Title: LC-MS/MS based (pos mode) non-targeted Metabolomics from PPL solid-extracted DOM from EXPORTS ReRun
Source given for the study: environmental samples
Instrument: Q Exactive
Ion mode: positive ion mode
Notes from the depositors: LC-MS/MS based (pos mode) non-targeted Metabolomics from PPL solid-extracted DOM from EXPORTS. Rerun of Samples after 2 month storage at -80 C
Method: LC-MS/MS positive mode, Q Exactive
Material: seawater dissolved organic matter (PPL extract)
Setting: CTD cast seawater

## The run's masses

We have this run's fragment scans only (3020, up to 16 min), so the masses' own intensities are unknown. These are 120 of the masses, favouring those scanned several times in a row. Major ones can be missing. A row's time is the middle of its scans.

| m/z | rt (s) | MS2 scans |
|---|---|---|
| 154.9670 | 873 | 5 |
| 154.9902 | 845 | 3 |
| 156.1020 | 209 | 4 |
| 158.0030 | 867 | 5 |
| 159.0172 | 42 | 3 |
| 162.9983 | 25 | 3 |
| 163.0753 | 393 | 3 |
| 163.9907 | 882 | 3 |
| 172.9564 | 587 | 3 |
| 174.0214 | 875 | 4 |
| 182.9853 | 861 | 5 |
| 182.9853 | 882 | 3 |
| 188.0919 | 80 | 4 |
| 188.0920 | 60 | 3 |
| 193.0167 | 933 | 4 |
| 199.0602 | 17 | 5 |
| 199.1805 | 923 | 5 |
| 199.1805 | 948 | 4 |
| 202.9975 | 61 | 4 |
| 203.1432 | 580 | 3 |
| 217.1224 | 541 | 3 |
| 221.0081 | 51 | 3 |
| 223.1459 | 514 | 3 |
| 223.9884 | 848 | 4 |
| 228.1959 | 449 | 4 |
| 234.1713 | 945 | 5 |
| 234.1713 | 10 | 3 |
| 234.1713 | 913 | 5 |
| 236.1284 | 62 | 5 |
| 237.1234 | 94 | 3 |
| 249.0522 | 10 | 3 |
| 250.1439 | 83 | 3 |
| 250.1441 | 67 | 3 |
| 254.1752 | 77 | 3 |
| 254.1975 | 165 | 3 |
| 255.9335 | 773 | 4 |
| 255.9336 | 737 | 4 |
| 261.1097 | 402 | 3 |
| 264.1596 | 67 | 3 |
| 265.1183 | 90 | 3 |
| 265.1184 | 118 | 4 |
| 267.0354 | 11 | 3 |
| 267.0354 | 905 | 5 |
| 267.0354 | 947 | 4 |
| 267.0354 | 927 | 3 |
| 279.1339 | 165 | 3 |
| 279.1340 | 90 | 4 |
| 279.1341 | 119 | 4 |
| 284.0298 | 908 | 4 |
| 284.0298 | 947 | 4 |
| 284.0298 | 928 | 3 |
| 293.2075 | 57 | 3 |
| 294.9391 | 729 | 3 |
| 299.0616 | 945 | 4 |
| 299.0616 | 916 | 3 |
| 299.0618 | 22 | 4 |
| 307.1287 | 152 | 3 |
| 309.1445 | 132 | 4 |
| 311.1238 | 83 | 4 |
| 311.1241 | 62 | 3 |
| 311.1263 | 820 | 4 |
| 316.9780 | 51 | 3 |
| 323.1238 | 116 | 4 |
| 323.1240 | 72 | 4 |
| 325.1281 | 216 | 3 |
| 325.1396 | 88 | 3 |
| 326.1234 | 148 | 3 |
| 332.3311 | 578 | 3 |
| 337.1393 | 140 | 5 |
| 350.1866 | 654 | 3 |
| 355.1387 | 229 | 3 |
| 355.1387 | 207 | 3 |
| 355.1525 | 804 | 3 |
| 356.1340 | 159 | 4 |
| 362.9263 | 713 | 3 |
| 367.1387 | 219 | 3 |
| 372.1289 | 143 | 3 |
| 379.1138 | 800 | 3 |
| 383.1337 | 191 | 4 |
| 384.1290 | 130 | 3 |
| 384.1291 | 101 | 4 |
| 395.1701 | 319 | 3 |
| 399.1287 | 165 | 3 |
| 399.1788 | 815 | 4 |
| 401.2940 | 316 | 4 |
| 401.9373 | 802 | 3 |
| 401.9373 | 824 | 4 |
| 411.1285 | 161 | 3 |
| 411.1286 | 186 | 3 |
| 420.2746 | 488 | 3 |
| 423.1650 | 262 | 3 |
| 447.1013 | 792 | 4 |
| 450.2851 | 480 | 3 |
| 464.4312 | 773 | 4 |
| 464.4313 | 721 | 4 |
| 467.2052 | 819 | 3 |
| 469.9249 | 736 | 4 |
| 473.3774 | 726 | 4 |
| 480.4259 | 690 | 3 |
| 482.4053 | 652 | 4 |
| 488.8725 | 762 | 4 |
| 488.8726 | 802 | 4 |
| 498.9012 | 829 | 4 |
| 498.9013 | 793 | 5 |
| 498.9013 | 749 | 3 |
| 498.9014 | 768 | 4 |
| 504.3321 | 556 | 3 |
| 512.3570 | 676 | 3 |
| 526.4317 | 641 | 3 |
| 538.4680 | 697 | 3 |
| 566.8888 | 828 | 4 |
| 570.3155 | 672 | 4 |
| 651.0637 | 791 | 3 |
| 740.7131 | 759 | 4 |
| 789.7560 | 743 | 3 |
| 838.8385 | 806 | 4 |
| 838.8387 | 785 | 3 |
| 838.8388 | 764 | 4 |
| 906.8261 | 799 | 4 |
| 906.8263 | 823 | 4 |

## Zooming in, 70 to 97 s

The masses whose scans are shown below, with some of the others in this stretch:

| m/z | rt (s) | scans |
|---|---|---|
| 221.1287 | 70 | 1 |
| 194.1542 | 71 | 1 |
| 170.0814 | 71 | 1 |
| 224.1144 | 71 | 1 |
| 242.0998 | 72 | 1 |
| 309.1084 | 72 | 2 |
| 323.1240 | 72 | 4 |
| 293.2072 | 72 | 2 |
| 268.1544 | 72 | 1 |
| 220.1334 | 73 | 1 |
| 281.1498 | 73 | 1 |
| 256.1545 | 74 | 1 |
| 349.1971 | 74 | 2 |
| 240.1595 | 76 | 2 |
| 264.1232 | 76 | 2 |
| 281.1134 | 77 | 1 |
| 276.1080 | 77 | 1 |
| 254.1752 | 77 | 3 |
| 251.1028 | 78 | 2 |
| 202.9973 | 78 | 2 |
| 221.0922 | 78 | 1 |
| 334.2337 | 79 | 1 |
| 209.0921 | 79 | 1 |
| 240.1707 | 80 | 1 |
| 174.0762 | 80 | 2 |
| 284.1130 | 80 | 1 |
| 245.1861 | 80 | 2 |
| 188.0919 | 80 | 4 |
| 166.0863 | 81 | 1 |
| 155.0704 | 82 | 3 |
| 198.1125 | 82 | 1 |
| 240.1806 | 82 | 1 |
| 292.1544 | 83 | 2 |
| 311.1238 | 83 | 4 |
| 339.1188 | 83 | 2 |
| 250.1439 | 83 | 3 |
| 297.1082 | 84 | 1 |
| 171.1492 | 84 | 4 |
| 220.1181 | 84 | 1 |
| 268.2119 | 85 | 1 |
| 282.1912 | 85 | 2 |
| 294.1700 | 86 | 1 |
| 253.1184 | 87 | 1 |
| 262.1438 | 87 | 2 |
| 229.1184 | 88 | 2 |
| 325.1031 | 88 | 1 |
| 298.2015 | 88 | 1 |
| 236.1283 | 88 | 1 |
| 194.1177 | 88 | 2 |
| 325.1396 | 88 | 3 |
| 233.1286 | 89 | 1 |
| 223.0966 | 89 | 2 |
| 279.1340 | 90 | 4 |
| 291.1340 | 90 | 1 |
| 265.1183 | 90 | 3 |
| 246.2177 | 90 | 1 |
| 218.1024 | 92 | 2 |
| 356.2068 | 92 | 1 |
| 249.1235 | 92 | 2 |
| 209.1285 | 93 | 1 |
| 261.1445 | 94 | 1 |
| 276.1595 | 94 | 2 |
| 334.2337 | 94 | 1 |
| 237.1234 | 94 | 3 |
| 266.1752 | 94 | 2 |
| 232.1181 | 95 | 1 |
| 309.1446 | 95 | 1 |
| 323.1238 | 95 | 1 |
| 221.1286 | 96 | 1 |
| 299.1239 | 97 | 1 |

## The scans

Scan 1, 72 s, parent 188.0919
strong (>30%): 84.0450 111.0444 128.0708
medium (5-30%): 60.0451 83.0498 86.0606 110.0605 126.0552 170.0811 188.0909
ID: The ion is C8H14NO4+.
Peak formulas, by exact mass:
m/z 60.0451 C2H6NO+
m/z 83.0498 C5H7O+
m/z 84.0450 C4H6NO+
m/z 86.0606 C4H8NO+
m/z 110.0605 C6H8NO+ (loss of C2H6O3)
m/z 111.0444 C6H7O2+ (loss of C2H7NO2)
m/z 126.0552 C6H8NO2+ (loss of C2H6O2)
m/z 128.0708 C6H10NO2+ (loss of C2H4O2)
m/z 170.0811 C8H12NO3+ (loss of H2O)
m/z 188.0909 C8H14NO4+ precursor

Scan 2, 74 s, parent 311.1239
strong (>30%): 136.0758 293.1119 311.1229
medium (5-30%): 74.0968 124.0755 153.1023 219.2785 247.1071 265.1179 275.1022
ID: Fragments with one fitting formula: 136.0758 C8H10NO+, 74.0968 C4H12N+. Often a marker: 136.0758 (tyrosine immonium); isomers are possible.

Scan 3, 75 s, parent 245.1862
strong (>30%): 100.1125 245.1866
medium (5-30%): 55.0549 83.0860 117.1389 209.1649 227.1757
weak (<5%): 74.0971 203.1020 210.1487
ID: Likely formula C12H24N2O3 ([M+H]+, ion C12H25N2O3+).
Candidates for C12H24N2O3 [M+H]+, with the chance of each:
6-(6-aminohexylamino)-6-oxohexanoic acid, NCCCCCCNC(=O)CCCCC(=O)O (in silico), p=0.22
other, p=0.78
Peak formulas, by exact mass:
m/z 55.0549 C4H7+
m/z 74.0971 C4H12N+
m/z 83.0860 C6H11+
m/z 100.1125 C6H14N+
m/z 117.1389 C6H17N2+
m/z 209.1649 C12H21N2O+ (loss of 2 H2O)
m/z 227.1757 C12H23N2O2+ (loss of H2O)
m/z 245.1866 C12H25N2O3+ precursor

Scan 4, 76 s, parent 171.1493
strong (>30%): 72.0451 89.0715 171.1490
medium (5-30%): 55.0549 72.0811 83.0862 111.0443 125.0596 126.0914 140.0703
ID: Likely formula C9H18N2O ([M+H]+, ion C9H19N2O+).
Candidates for C9H18N2O [M+H]+, with the chance of each:
3-Cyclohexyl-1,1-dimethylurea, CN(C)C(=O)NC1CCCCC1, p=0.43
other, p=0.57
Peak formulas, by exact mass:
m/z 55.0549 C4H7+
m/z 72.0451 C3H6NO+ (loss of C6H13N)
m/z 72.0811 C4H10N+ (loss of C5H9NO)
m/z 83.0862 C6H11+ (loss of C3H8N2O)
m/z 89.0715 C3H9N2O+ (loss of C6H10)
m/z 126.0914 C7H12NO+ (loss of C2H7N)
m/z 171.1490 C9H19N2O+ precursor

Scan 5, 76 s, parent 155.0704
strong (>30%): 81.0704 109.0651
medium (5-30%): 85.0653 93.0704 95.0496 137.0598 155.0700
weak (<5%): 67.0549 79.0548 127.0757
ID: Likely formula C8H10O3 ([M+H]+, ion C8H11O3+).
Peak formulas, by exact mass:
m/z 79.0548 C6H7+ (loss of C2H4O3)
m/z 81.0704 C6H9+ (loss of C2H2O3)
m/z 85.0653 C5H9O+ (loss of C3H2O2)
m/z 93.0704 C7H9+ (loss of CH2O3)
m/z 95.0496 C6H7O+ (loss of C2H4O2)
m/z 109.0651 C7H9O+ (loss of CH2O2)
m/z 137.0598 C8H9O2+ (loss of H2O)
m/z 155.0700 C8H11O3+ precursor

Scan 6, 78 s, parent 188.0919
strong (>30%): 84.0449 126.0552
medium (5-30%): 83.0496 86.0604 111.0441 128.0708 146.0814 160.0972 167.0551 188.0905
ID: The ion is C8H14NO4+.
Candidates for C8H15NO5 [M+H-H2O]+, with the chance of each:
2-(Acetylamino)-2,6-Dideoxy-Alpha-Galactopyranose, CC(=O)NC1C(O)OC(C)C(O)C1O, p=0.34
3-acetamido-3,6-dideoxy-glucose, CC(=O)NC1C(O)C(C)OC(O)C1O, p=0.04
other, p=0.62
Peak formulas, by exact mass:
m/z 83.0496 C5H7O+
m/z 84.0449 C4H6NO+
m/z 86.0604 C4H8NO+
m/z 111.0441 C6H7O2+ (loss of C2H7NO2)
m/z 126.0552 C6H8NO2+ (loss of C2H6O2)
m/z 128.0708 C6H10NO2+ (loss of C2H4O2)
m/z 146.0814 C6H12NO3+ (loss of C2H2O)
m/z 160.0972 C7H14NO3+ (loss of CO)
m/z 188.0905 C8H14NO4+ precursor

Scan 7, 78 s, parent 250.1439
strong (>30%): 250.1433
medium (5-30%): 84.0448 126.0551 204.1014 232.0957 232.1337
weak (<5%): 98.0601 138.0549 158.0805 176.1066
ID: The ion is C14H20NO3+. A better scan would help confirm this.

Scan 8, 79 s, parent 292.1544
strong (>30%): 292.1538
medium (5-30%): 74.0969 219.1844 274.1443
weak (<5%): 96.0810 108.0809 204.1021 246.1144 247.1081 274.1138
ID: The ion is C16H22NO4+.
Peak formulas, by exact mass:
m/z 74.0969 C4H12N+
m/z 96.0810 C6H10N+
m/z 108.0809 C7H10N+
m/z 204.1021 C12H14NO2+ (loss of C4H8O2)
m/z 274.1443 C16H20NO3+ (loss of H2O)
m/z 292.1538 C16H22NO4+ precursor

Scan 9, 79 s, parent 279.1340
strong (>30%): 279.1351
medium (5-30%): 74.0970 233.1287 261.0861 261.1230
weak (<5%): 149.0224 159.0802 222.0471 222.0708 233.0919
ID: Likely formula C14H18N2O4 ([M+H]+, ion C14H19N2O4+).

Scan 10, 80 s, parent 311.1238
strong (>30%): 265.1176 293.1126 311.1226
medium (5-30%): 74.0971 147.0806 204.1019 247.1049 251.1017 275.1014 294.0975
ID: Mass differences fit NH3 to 294.0975. Fragments with one fitting formula: 147.0806 C10H11O+, 74.0971 C4H12N+.

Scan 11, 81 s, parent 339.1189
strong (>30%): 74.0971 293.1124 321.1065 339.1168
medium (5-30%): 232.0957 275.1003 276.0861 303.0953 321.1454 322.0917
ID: Fragments with one fitting formula: 74.0971 C4H12N+.

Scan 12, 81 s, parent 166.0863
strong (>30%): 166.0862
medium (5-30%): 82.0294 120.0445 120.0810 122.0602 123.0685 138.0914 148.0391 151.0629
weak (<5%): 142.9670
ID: The ion is C9H12NO2+.
Peak formulas, by exact mass:
m/z 82.0294 C4H4NO+ (loss of C5H8O)
m/z 120.0445 C7H6NO+ (loss of C2H6O)
m/z 120.0810 C8H10N+ (loss of CH2O2)
m/z 122.0602 C7H8NO+ (loss of C2H4O)
m/z 123.0685 C7H9NO+•
m/z 138.0914 C8H12NO+ (loss of CO)
m/z 151.0629 C8H9NO2+•
m/z 166.0862 C9H12NO2+ precursor

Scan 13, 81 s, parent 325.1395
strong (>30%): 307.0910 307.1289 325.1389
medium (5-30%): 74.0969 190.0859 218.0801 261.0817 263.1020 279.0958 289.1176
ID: Best ion formula, uncertain: C15H21N2O6+.

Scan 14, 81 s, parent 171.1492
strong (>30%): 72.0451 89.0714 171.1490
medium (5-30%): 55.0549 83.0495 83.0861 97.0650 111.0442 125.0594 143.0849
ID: Likely formula C9H18N2O ([M+H]+, ion C9H19N2O+).
Candidates for C9H18N2O [M+H]+, with the chance of each:
3-Cyclohexyl-1,1-dimethylurea, CN(C)C(=O)NC1CCCCC1, p=0.43
other, p=0.57
Peak formulas, by exact mass:
m/z 55.0549 C4H7+
m/z 72.0451 C3H6NO+ (loss of C6H13N)
m/z 83.0495 C5H7O+ (loss of C4H12N2)
m/z 83.0861 C6H11+ (loss of C3H8N2O)
m/z 89.0714 C3H9N2O+ (loss of C6H10)
m/z 97.0650 C6H9O+ (loss of C3H10N2)
m/z 171.1490 C9H19N2O+ precursor

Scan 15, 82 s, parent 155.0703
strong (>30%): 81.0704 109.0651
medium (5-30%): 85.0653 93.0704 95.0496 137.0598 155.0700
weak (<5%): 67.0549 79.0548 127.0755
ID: Likely formula C8H10O3 ([M+H]+, ion C8H11O3+).
Peak formulas, by exact mass:
m/z 67.0549 C5H7+ (loss of C3H4O3)
m/z 79.0548 C6H7+ (loss of C2H4O3)
m/z 81.0704 C6H9+ (loss of C2H2O3)
m/z 85.0653 C5H9O+ (loss of C3H2O2)
m/z 93.0704 C7H9+ (loss of CH2O3)
m/z 95.0496 C6H7O+ (loss of C2H4O2)
m/z 109.0651 C7H9O+ (loss of CH2O2)
m/z 137.0598 C8H9O2+ (loss of H2O)
m/z 155.0700 C8H11O3+ precursor

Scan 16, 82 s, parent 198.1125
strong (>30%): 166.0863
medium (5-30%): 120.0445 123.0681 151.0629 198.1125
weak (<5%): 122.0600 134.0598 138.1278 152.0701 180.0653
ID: Likely formula C10H15NO3 ([M+H]+, ion C10H16NO3+).
Peak formulas, by exact mass:
m/z 120.0445 C7H6NO+
m/z 151.0629 C8H9NO2+•
m/z 166.0863 C9H12NO2+ (loss of CH4O)
m/z 198.1125 C10H16NO3+ precursor

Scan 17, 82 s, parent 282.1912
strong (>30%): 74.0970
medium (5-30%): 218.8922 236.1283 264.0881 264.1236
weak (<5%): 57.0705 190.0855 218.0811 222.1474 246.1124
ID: Best ion formula, uncertain: C12H28NO6+. The call may need more than this one scan.
Peak formulas, by exact mass:
m/z 57.0705 C4H9+

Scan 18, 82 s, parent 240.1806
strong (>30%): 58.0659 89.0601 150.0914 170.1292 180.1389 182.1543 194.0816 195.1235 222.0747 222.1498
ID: Best ion formula, uncertain: C10H26NO5+.

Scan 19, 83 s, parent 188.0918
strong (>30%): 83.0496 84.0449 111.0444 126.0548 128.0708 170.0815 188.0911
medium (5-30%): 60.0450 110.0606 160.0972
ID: The ion is C8H14NO4+.
Peak formulas, by exact mass:
m/z 60.0450 C2H6NO+
m/z 83.0496 C5H7O+
m/z 84.0449 C4H6NO+
m/z 110.0606 C6H8NO+ (loss of C2H6O3)
m/z 111.0444 C6H7O2+ (loss of C2H7NO2)
m/z 126.0548 C6H8NO2+ (loss of C2H6O2)
m/z 128.0708 C6H10NO2+ (loss of C2H4O2)
m/z 160.0972 C7H14NO3+ (loss of CO)
m/z 170.0815 C8H12NO3+ (loss of H2O)
m/z 188.0911 C8H14NO4+ precursor

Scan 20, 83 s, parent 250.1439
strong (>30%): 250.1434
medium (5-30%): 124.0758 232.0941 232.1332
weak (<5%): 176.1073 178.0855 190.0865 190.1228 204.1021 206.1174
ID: The ion is C14H20NO3+.
Peak formulas, by exact mass:
m/z 124.0758 C7H10NO+
m/z 176.1073 C11H14NO+ (loss of C3H6O2)
m/z 190.0865 C11H12NO2+ (loss of C3H8O)
m/z 190.1228 C12H16NO+ (loss of C2H4O2)
m/z 204.1021 C12H14NO2+ (loss of C2H6O)
m/z 206.1174 C12H16NO2+ (loss of C2H4O)
m/z 232.1332 C14H18NO2+ (loss of H2O)
m/z 250.1434 C14H20NO3+ precursor

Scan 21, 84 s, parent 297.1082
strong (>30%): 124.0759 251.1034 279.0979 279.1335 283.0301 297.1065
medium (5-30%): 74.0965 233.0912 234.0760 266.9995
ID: Mass differences fit H2O to 279.0979, CH2O2 to 251.1034. Candidate ion formulas, none certain: C13H17N2O6+, score 0.93. Top candidate: [M+H]+ of C13H16N2O6. If C13H17N2O6+: fragments: 279.0979 C13H15N2O5+, 251.1034 C12H15N2O4+, 234.0760 C12H12NO4+, 124.0759 C7H10NO+, 74.0965 C4H12N+.

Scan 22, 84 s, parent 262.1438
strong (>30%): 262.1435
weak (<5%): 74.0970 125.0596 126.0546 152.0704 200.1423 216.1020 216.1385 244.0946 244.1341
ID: The ion is C15H20NO3+.
Peak formulas, by exact mass:
m/z 74.0970 C4H12N+
m/z 125.0596 C7H9O2+
m/z 126.0546 C6H8NO2+
m/z 152.0704 C8H10NO2+
m/z 216.1020 C13H14NO2+ (loss of C2H6O)
m/z 216.1385 C14H18NO+ (loss of CH2O2)
m/z 244.1341 C15H18NO2+ (loss of H2O)
m/z 262.1435 C15H20NO3+ precursor

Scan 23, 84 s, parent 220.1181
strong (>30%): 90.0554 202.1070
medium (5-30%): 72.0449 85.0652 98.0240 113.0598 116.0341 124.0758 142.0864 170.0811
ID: Likely pantothenic acid, CC(C)(CO)C(O)C(=O)NCCC(=O)O (C9H17NO5, [M+H]+).
Candidates for C9H17NO5 [M+H]+, with the chance of each:
pantothenic acid, CC(C)(CO)C(O)C(=O)NCCC(=O)O, p=0.77
3-[(3,5-dihydroxy-3-methylpentanoyl)amino]propanoic acid, CC(O)(CCO)CC(=O)NCCC(=O)O, p=0.05
3-[(2,4-dihydroxy-4-methylpentanoyl)amino]propanoic acid, CC(C)(O)CC(O)C(=O)NCCC(=O)O, p=0.03
CC(C)(CO)C(O)C(=O)OCCC(N)=O, p=0.03
other, p=0.12
Peak formulas, by exact mass:
m/z 72.0449 C3H6NO+
m/z 85.0652 C5H9O+
m/z 90.0554 C3H8NO2+
m/z 98.0240 C4H4NO2+
m/z 113.0598 C6H9O2+
m/z 116.0341 C4H6NO3+ (piece *C(=O)NCCC(=O)O)
m/z 124.0758 C7H10NO+
m/z 142.0864 C7H12NO2+ (loss of C2H6O3)
m/z 170.0811 C8H12NO3+

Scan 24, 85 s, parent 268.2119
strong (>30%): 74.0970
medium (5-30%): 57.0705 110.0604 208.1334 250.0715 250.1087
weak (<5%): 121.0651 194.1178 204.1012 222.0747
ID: Best ion formula, uncertain: C12H30NO5+. The call may need more than this one scan.
Peak formulas, by exact mass:
m/z 57.0705 C4H9+
m/z 121.0651 C8H9O+

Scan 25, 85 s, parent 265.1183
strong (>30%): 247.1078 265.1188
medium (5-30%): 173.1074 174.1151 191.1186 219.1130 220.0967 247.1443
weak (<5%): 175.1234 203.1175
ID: The ion is C13H17N2O4+.
Peak formulas, by exact mass:
m/z 173.1074 C11H13N2+ (loss of C2H4O4)
m/z 174.1151 C11H14N2+•
m/z 175.1234 C11H15N2+ (loss of C2H2O4)
m/z 191.1186 C11H15N2O+ (loss of C2H2O3)
m/z 219.1130 C12H15N2O2+ (loss of CH2O2)
m/z 220.0967 C12H14NO3+ (loss of CH3NO)
m/z 247.1078 C13H15N2O3+ (loss of H2O)
m/z 265.1188 C13H17N2O4+ precursor

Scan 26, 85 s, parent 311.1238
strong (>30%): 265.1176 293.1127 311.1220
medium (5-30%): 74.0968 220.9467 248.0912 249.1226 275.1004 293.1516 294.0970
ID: Fragments with one fitting formula: 74.0968 C4H12N+.

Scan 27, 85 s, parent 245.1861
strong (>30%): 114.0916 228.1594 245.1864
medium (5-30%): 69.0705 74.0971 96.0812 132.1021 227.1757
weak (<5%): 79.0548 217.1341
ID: [M+H]+ of C12H24N2O3; best candidate, uncertain: N-(6-aminohexanoyl)-6-aminohexanoic acid, NCCCCCC(=O)NCCCCCC(=O)O.
Candidates for C12H24N2O3 [M+H]+, with the chance of each:
N-(6-aminohexanoyl)-6-aminohexanoic acid, NCCCCCC(=O)NCCCCCC(=O)O, p=0.57
other, p=0.43
Peak formulas, by exact mass:
m/z 69.0705 C5H9+
m/z 74.0971 C4H12N+
m/z 79.0548 C6H7+
m/z 96.0812 C6H10N+
m/z 114.0916 C6H12NO+
m/z 132.1021 C6H14NO2+
m/z 227.1757 C12H23N2O2+ (loss of H2O)
m/z 228.1594 C12H22NO3+ (loss of NH3)
m/z 245.1864 C12H25N2O3+ precursor

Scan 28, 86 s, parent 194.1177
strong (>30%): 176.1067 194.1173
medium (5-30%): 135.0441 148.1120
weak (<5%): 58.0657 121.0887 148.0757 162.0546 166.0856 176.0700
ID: The ion is C11H16NO2+. A better scan would help confirm this.
Peak formulas, by exact mass:
m/z 58.0657 C3H8N+
m/z 135.0441 C8H7O2+ (loss of C3H9N)
m/z 148.0757 C9H10NO+ (loss of C2H6O)
m/z 148.1120 C10H14N+ (loss of CH2O2)
m/z 176.1067 C11H14NO+ (loss of H2O)
m/z 194.1173 C11H16NO2+ precursor

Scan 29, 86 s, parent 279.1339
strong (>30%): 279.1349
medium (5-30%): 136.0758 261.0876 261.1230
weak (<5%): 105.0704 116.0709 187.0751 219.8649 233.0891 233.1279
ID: Best ion formula, uncertain: C14H19N2O4+.

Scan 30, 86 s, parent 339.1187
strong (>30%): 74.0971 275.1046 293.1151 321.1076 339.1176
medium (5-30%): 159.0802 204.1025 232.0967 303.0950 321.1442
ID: Mass differences fit CH2O2 to 293.1151, CH2O2 + H2O to 275.1046. Fragments with one fitting formula: 74.0971 C4H12N+.

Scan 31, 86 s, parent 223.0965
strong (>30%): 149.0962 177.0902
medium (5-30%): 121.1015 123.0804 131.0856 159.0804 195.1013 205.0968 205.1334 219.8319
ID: Likely formula C12H14O4 ([M+H]+, ion C12H15O4+).
Peak formulas, by exact mass:
m/z 121.1015 C9H13+
m/z 123.0804 C8H11O+
m/z 131.0856 C10H11+ (loss of C2H4O4)
m/z 149.0962 C10H13O+ (loss of C2H2O3)
m/z 159.0804 C11H11O+ (loss of CH2O2 + H2O)
m/z 195.1013 C11H15O3+ (loss of CO)

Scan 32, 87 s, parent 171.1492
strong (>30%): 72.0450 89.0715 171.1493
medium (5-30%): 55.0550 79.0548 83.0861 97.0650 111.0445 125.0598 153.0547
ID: [M+H]+ of C9H18N2O; best candidate, uncertain: 3-Cyclohexyl-1,1-dimethylurea, CN(C)C(=O)NC1CCCCC1.
Candidates for C9H18N2O [M+H]+, with the chance of each:
3-Cyclohexyl-1,1-dimethylurea, CN(C)C(=O)NC1CCCCC1, p=0.55
other, p=0.45
Peak formulas, by exact mass:
m/z 55.0550 C4H7+
m/z 72.0450 C3H6NO+ (loss of C6H13N)
m/z 79.0548 C6H7+
m/z 83.0861 C6H11+ (loss of C3H8N2O)
m/z 89.0715 C3H9N2O+ (loss of C6H10)
m/z 97.0650 C6H9O+ (loss of C3H10N2)
m/z 171.1493 C9H19N2O+ precursor

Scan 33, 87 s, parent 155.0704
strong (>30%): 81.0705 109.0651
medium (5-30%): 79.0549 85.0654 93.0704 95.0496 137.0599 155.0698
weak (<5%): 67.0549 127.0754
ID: Likely formula C8H10O3 ([M+H]+, ion C8H11O3+).
Peak formulas, by exact mass:
m/z 79.0549 C6H7+ (loss of C2H4O3)
m/z 81.0705 C6H9+ (loss of C2H2O3)
m/z 85.0654 C5H9O+ (loss of C3H2O2)
m/z 93.0704 C7H9+ (loss of CH2O3)
m/z 95.0496 C6H7O+ (loss of C2H4O2)
m/z 109.0651 C7H9O+ (loss of CH2O2)
m/z 137.0599 C8H9O2+ (loss of H2O)
m/z 155.0698 C8H11O3+ precursor

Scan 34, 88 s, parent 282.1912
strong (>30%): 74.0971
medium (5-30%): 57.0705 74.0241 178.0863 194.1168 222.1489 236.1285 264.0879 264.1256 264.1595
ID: Best ion formula, uncertain: C12H28NO6+. The call may need more than this one scan.
Peak formulas, by exact mass:
m/z 57.0705 C4H9+

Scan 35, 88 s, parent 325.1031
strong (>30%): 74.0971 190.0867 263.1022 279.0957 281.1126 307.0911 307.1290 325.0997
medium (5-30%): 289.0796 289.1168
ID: Fragments with one fitting formula: 74.0971 C4H12N+.

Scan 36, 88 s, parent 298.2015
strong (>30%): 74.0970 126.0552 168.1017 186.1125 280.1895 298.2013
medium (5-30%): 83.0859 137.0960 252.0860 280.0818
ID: The ion is C16H28NO4+.
Peak formulas, by exact mass:
m/z 74.0970 C4H12N+
m/z 83.0859 C6H11+
m/z 126.0552 C6H8NO2+
m/z 137.0960 C9H13O+
m/z 168.1017 C9H14NO2+
m/z 186.1125 C9H16NO3+
m/z 298.2013 C16H28NO4+ precursor

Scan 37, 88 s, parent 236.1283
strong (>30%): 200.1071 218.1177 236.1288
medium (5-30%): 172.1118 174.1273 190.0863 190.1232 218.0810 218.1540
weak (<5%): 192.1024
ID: Likely formula C13H17NO3 ([M+H]+, ion C13H18NO3+).
Candidates for C13H17NO3 [M+H]+, with the chance of each:
Virosine B, O=C1C=C2CC3C(O)CC2(O1)C1CCCCN31, p=0.08
O=C1C=C2CC(O)C3CC2(O1)C1CCCCN31, p=0.04
other, p=0.88
Peak formulas, by exact mass:
m/z 172.1118 C12H14N+ (loss of CH2O2 + H2O)
m/z 190.0863 C11H12NO2+ (loss of C2H6O)
m/z 190.1232 C12H16NO+ (loss of CH2O2)
m/z 192.1024 C11H14NO2+ (loss of C2H4O)
m/z 200.1071 C13H14NO+ (loss of 2 H2O)
m/z 218.1177 C13H16NO2+ (loss of H2O)
m/z 236.1288 C13H18NO3+ precursor

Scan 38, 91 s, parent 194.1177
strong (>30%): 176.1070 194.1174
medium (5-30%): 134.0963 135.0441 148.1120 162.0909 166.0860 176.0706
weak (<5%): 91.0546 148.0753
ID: The ion is C11H16NO2+.
Peak formulas, by exact mass:
m/z 91.0546 C7H7+
m/z 134.0963 C9H12N+ (loss of C2H4O2)
m/z 135.0441 C8H7O2+ (loss of C3H9N)
m/z 148.0753 C9H10NO+ (loss of C2H6O)
m/z 148.1120 C10H14N+ (loss of CH2O2)
m/z 166.0860 C9H12NO2+ (loss of C2H4)
m/z 176.1070 C11H14NO+ (loss of H2O)
m/z 194.1174 C11H16NO2+ precursor

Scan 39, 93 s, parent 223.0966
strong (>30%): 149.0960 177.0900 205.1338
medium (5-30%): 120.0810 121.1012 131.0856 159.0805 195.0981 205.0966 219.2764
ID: Mass differences fit CH2O2 + H2O to 159.0805, C2H2O3 to 149.0960. Fragments with one fitting formula: 159.0805 C11H11O+, 131.0856 C10H11+, 121.1012 C9H13+, 120.0810 C8H10N+. Often a marker: 120.0810 (phenylalanine immonium); isomers are possible.

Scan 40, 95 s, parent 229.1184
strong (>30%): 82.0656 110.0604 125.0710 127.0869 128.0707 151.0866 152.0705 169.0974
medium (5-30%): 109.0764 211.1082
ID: The ion is C10H17N2O4+.
Candidates for C10H18N2O5 [M+H-H2O]+, with the chance of each:
CC(=O)NC1C(O)OC(C)C(O)C1NC(C)=O, p=0.05
2,4-diacetamido-2,4,6-trideoxy-altrose, CC(=O)NC1C(C)OC(O)C(NC(C)=O)C1O, p=0.05
other, p=0.90
Peak formulas, by exact mass:
m/z 82.0656 C5H8N+
m/z 109.0764 C6H9N2+
m/z 110.0604 C6H8NO+
m/z 125.0710 C6H9N2O+
m/z 127.0869 C6H11N2O+
m/z 128.0707 C6H10NO2+
m/z 151.0866 C8H11N2O+ (loss of C2H6O3)
m/z 152.0705 C8H10NO2+ (loss of C2H7NO2)
m/z 169.0974 C8H13N2O2+ (loss of C2H4O2)
m/z 211.1082 C10H15N2O3+ (loss of H2O)

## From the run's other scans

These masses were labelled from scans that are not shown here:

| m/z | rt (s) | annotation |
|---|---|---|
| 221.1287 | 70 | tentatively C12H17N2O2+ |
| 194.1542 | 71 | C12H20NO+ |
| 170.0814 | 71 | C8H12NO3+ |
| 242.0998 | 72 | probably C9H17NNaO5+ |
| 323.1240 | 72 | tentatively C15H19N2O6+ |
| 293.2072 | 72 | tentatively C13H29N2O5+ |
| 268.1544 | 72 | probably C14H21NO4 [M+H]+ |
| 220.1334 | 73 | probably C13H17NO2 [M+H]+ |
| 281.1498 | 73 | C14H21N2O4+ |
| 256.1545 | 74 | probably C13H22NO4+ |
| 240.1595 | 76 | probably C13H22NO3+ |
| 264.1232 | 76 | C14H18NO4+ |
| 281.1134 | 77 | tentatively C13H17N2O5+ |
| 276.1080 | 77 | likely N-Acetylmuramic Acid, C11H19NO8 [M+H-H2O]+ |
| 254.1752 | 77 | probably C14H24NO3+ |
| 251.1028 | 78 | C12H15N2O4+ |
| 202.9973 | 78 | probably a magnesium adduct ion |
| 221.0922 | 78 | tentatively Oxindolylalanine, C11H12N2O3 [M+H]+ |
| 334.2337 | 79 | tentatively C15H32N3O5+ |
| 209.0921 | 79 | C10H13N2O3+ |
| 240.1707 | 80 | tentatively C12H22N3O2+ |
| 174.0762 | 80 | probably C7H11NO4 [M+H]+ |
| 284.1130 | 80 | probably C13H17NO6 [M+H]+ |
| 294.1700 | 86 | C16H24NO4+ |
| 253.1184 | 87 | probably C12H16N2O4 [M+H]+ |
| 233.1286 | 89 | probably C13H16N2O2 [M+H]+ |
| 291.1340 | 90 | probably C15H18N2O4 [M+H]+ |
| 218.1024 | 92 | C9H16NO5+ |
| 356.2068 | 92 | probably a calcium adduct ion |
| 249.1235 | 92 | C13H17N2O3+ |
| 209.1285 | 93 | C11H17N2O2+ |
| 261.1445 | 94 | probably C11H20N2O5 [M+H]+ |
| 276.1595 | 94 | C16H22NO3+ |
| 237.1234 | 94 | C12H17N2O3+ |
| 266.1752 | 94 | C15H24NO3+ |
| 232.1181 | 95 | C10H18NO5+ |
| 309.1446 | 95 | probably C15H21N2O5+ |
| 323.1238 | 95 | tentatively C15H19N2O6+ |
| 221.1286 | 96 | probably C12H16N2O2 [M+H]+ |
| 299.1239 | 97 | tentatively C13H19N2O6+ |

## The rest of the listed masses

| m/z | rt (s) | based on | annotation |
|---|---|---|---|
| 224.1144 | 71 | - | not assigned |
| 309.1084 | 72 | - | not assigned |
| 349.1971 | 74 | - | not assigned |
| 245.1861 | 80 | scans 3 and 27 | tentatively N-(6-aminohexanoyl)-6-aminohexanoic acid, C12H24N2O3 [M+H]+, usually a lab contaminant |
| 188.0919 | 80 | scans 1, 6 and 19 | C8H14NO4+ |
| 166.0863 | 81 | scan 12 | C9H12NO2+ |
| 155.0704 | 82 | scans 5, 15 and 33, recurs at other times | probably C8H10O3 [M+H]+ (perhaps background, or a peak's tail) |
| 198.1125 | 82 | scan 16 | probably C10H15NO3 [M+H]+ |
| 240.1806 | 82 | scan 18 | tentatively C10H26NO5+, in a PEG-type series, so probably a contaminant |
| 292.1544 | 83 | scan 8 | C16H22NO4+ |
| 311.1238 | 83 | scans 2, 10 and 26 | not assigned |
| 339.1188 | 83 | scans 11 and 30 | not assigned |
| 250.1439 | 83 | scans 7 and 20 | probably C14H20NO3+ |
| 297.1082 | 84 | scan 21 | not assigned |
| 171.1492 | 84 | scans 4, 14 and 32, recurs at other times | tentatively 3-Cyclohexyl-1,1-dimethylurea, C9H18N2O [M+H]+ (perhaps background, or a peak's tail) |
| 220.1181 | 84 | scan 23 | likely pantothenic acid, C9H17NO5 [M+H]+ |
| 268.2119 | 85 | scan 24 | tentatively C12H30NO5+ |
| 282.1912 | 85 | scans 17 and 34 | tentatively C12H28NO6+ |
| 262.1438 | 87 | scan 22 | C15H20NO3+ |
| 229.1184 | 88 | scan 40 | C10H17N2O4+ |
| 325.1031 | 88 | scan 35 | not assigned |
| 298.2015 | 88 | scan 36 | C16H28NO4+ |
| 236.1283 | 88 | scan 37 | probably C13H17NO3 [M+H]+ |
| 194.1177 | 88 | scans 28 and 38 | probably C11H16NO2+ |
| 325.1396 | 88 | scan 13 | tentatively C15H21N2O6+ |
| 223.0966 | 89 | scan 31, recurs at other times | probably C12H14O4 [M+H]+ (perhaps background, or a peak's tail) |
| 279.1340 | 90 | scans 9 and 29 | probably C14H18N2O4 [M+H]+ |
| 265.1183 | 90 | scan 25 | C13H17N2O4+ |
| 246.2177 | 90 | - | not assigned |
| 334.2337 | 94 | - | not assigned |